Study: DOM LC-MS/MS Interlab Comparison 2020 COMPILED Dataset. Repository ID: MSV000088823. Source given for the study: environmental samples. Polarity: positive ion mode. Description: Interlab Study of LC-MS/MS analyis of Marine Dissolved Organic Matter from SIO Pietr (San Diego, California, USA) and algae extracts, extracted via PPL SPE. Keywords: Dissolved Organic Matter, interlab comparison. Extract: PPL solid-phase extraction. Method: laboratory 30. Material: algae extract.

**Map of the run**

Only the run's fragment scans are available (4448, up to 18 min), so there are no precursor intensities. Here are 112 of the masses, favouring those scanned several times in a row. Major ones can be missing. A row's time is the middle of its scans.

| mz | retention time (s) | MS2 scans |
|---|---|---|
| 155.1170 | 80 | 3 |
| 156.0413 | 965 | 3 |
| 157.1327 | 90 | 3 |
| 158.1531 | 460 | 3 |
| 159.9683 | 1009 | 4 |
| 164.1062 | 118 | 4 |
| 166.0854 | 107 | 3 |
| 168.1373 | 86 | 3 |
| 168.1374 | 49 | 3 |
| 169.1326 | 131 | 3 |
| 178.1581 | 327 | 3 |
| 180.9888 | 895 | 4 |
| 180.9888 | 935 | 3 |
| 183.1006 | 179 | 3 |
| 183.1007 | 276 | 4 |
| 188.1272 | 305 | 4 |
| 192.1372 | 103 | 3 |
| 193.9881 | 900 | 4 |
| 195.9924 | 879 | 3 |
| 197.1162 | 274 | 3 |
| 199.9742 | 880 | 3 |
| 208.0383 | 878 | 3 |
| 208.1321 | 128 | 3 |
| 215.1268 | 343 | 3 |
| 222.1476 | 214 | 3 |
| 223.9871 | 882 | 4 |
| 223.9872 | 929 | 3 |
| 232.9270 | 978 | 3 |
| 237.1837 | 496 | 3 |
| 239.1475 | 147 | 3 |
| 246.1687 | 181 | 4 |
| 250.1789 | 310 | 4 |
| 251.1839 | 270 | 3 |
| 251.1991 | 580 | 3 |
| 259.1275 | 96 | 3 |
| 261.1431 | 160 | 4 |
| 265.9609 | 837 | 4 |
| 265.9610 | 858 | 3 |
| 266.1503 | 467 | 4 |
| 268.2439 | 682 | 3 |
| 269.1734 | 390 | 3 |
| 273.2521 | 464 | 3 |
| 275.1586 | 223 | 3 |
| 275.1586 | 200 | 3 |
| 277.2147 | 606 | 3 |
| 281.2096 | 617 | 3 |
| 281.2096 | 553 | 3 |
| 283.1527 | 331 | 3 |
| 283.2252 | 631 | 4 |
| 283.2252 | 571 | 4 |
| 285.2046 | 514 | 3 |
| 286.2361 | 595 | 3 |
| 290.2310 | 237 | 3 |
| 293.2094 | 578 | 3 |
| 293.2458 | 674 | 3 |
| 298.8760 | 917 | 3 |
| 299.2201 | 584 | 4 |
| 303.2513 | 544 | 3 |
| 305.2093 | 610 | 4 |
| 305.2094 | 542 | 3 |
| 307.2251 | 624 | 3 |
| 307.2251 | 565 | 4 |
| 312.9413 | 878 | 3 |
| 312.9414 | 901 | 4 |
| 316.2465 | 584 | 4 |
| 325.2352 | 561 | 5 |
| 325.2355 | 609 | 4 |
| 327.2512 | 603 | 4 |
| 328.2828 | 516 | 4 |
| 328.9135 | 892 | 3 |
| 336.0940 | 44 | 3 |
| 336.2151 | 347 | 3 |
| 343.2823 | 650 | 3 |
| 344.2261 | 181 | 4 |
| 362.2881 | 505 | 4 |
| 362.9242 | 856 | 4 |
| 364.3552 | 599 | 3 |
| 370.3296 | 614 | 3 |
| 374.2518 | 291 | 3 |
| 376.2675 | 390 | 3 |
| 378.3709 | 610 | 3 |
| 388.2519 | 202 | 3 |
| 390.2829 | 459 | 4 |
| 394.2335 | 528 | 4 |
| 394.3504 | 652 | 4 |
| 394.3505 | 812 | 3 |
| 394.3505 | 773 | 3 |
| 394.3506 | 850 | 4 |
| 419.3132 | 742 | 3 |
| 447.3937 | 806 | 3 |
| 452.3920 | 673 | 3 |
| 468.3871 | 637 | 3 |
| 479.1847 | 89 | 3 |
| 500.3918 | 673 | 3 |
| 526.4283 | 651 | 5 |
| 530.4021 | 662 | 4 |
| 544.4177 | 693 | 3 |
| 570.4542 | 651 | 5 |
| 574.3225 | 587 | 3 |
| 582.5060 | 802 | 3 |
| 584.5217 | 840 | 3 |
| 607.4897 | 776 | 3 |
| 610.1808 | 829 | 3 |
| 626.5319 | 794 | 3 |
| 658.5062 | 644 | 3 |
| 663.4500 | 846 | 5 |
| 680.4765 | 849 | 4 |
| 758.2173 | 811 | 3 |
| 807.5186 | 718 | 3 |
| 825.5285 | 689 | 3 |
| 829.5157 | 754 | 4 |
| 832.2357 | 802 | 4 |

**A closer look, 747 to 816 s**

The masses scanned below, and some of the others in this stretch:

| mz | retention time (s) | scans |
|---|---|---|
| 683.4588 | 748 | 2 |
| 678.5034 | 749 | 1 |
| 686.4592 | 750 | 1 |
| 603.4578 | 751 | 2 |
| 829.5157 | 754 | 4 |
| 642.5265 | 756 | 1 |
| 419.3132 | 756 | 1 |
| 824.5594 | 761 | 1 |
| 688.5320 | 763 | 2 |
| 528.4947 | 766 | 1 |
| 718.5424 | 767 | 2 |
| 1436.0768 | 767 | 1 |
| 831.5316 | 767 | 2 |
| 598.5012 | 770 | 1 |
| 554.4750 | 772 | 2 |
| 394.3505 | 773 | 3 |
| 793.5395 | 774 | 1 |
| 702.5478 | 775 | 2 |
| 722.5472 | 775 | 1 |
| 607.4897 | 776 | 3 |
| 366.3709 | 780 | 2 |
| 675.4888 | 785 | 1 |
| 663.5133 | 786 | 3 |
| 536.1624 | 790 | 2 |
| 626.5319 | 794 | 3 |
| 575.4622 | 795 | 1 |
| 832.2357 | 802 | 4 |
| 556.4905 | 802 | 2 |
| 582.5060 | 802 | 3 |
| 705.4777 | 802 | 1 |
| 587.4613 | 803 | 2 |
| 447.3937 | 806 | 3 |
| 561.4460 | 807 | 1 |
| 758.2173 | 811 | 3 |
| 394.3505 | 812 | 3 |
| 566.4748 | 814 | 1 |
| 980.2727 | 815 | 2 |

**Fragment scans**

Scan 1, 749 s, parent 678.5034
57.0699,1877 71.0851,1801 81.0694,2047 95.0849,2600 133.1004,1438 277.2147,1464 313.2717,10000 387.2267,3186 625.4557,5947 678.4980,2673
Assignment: Best ion formula, uncertain: C36H73NO8P+. The call may need more than this one scan.
Annotated peaks:
  57.0699 C4H9+
  71.0851 C5H11+
  81.0694 C6H9+
  95.0849 C7H11+
  133.1004 C10H13+
  277.2147 C18H29O2+
  313.2717 C19H37O3+
  625.4557 C36H66O6P+ loss of 2 H2O + NH3
  678.4980 C36H73NO8P+ precursor

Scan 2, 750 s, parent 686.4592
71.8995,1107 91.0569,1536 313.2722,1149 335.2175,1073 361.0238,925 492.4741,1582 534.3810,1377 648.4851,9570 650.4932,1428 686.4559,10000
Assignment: No annotation.

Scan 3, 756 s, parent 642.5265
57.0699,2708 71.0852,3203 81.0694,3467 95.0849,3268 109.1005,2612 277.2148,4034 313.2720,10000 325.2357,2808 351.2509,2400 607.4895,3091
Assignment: Likely formula C37H68O7 ([M+NH4]+, ion C37H72NO7+).
Annotated peaks:
  57.0699 C4H9+
  71.0852 C5H11+
  81.0694 C6H9+
  95.0849 C7H11+
  109.1005 C8H13+
  277.2148 C18H29O2+
  313.2720 C19H37O3+
  325.2357 C19H33O4+
  351.2509 C21H35O4+
  607.4895 C37H67O6+ loss of H2O + NH3

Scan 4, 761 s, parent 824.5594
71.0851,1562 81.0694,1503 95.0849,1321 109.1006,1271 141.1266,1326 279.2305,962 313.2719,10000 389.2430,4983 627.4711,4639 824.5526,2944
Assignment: By mass alone: 141.1266 C9H17O+, 109.1006 C8H13+, 95.0849 C7H11+, 81.0694 C6H9+, 71.0851 C5H11+.

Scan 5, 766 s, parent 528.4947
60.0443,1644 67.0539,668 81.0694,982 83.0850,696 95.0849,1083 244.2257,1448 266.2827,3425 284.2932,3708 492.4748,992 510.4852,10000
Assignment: The ion is C32H66NO4+. Class: Sphingolipids.
Annotated peaks:
  60.0443 C2H6NO+
  67.0539 C5H7+
  81.0694 C6H9+
  83.0850 C6H11+
  95.0849 C7H11+
  244.2257 C14H30NO2+
  266.2827 C18H36N+
  284.2932 C18H38NO+
  492.4748 C32H62NO2+ loss of 2 H2O
  510.4852 C32H64NO3+ loss of H2O

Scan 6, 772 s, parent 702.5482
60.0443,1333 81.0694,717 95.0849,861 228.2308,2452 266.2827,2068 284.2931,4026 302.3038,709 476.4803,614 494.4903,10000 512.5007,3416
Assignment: Likely formula C39H75NO9 ([M+H]+, ion C39H76NO9+). Class: Sphingolipids.
Annotated peaks:
  60.0443 C2H6NO+
  81.0694 C6H9+
  95.0849 C7H11+
  228.2308 C14H30NO+
  266.2827 C18H36N+
  284.2931 C18H38NO+
  302.3038 C18H40NO2+
  476.4803 C32H62NO+
  494.4903 C32H64NO2+
  512.5007 C32H66NO3+ loss of C7H10O6

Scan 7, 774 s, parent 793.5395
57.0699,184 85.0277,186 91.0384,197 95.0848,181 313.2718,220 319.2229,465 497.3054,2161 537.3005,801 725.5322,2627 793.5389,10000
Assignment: By mass alone: 95.0848 C7H11+, 91.0384 C3H7O3+, 85.0277 C4H5O2+, 57.0699 C4H9+.

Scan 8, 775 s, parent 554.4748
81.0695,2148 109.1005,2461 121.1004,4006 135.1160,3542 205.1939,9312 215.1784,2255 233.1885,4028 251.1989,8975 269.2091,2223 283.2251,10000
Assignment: Likely formula C33H60O5 ([M+NH4]+, ion C33H64NO5+).
Annotated peaks:
  81.0695 C6H9+
  109.1005 C8H13+
  121.1004 C9H13+
  135.1160 C10H15+
  205.1939 C15H25+
  215.1784 C16H23+
  233.1885 C16H25O+
  251.1989 C16H27O2+
  269.2091 C16H29O3+
  283.2251 C17H31O3+

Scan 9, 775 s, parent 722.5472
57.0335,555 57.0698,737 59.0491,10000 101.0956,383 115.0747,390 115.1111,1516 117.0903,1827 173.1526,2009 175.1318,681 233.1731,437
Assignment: Candidate ion formulas, none certain: C49H72NO3+, score 0.49; C37H76N3O10+, score 0.08. By mass alone: 173.1526 C10H21O2+, 117.0903 C6H13O2+, 115.1111 C7H15O+, 59.0491 C3H7O+, 57.0698 C4H9+, 57.0335 C3H5O+.

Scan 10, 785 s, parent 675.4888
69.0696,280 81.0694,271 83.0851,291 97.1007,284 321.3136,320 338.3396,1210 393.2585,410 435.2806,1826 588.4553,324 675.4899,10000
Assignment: Tentatively CC(C)CCCCCCCC=CCCC(=O)OC(CCCCCCCCCCCC(C)C)CC(=O)NCC(=O)NC(CO)C(=O)O or a related isomer (C37H68N2O7, [M+Na]+). Class: Carboxylic acids and derivatives.
Structure candidates for C37H68N2O7 [M+Na]+, most likely first:
  14% CC(C)CCCCCCCC=CCCC(=O)OC(CCCCCCCCCCCC(C)C)CC(=O)NCC(=O)NC(CO)C(=O)O
  6% CCCCCC=CCCCCCCCC(=O)OC(CCCCCCCC)CCCCCCCC(=O)NCC(=O)NC(CO)C(=O)O
  80% something else
Annotated peaks:
  69.0696 C5H9+
  81.0694 C6H9+
  83.0851 C6H11+
  97.1007 C7H13+
  321.3136 C22H41O+
  338.3396 C22H44NO+
  393.2585 C21H38NaO5+
  435.2806 C22H40N2NaO5+
  588.4553 C34H63NNaO5+ loss of C3H5NO2
  675.4899 C37H68N2NaO7+ precursor

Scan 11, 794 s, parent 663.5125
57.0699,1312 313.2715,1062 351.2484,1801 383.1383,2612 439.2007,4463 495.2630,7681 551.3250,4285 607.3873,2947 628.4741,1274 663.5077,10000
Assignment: Neutral losses: H2O + NH3 to 628.4741. By mass alone: 57.0699 C4H9+.

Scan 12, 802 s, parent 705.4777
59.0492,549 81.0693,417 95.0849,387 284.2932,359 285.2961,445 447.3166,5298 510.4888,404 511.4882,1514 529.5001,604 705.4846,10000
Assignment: By mass alone: 95.0849 C7H11+, 81.0693 C6H9+, 59.0492 C3H7O+.

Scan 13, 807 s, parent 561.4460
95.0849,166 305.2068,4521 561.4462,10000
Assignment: Likely formula C33H62O5 ([M+Na]+, ion C33H62NaO5+).
Annotated peaks:
  305.2068 C17H30NaO3+
  561.4462 C33H62NaO5+ precursor

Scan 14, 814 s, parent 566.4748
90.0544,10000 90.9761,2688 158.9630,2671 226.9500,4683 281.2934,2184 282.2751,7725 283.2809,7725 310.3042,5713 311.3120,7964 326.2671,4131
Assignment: Best ion formula, uncertain: C34H64NO5+. The call may need more than this one scan. Some main peaks are unassigned, so the spectrum may be mixed.

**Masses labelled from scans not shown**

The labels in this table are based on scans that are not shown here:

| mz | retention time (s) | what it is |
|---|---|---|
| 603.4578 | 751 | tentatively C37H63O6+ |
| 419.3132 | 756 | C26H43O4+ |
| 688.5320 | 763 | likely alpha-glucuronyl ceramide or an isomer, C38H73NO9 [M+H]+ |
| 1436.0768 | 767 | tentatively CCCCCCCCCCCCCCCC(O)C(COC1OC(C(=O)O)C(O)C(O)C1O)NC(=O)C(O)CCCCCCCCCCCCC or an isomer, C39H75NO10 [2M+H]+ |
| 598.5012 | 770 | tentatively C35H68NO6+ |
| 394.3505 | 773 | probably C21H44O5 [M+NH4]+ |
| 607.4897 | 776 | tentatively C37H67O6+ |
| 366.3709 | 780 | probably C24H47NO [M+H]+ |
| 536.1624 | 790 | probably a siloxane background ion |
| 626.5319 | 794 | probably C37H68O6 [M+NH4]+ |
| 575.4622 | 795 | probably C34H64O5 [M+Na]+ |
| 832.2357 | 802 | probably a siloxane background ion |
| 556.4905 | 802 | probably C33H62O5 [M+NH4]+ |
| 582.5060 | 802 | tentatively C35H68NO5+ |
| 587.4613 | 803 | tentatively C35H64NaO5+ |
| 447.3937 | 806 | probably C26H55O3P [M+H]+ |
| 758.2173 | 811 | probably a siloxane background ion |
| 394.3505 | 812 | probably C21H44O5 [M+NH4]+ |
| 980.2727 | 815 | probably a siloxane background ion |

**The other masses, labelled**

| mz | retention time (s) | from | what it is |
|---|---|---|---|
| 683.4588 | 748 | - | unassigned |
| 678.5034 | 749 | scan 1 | tentatively C36H73NO8P+ |
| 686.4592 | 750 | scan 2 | unassigned |
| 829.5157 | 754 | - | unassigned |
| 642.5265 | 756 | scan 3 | probably C37H68O7 [M+NH4]+ |
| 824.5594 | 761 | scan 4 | unassigned |
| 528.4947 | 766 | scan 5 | C32H66NO4+ |
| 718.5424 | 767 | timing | probably [M+H]+ of the molecule that gives 1436.0768 (C39H75NO10) |
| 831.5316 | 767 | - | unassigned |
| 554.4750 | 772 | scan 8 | probably C33H60O5 [M+NH4]+ |
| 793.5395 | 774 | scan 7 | unassigned |
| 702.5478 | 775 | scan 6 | probably C39H75NO9 [M+H]+ |
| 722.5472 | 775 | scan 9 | unassigned |
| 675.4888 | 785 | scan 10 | tentatively CC(C)CCCCCCCC=CCCC(=O)OC(CCCCCCCCCCCC(C)C)CC(=O)NCC(=O)NC(CO)C(=O)O or an isomer, C37H68N2O7 [M+Na]+ |
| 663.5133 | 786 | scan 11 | unassigned |
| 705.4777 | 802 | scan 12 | unassigned |
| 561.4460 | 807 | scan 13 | probably C33H62O5 [M+Na]+ |
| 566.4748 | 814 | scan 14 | tentatively C34H64NO5+ (the spectrum may be mixed) |

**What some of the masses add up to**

- At 767 s, 2 masses probably come from one molecule, tentatively CCCCCCCCCCCCCCCC(O)C(COC1OC(C(=O)O)C(O)C(O)C1O)NC(=O)C(O)CCCCCCCCCCCCC or an isomer (C39H75NO10): 1436.0768 [2M+H]+ and 718.5424 [M+H]+.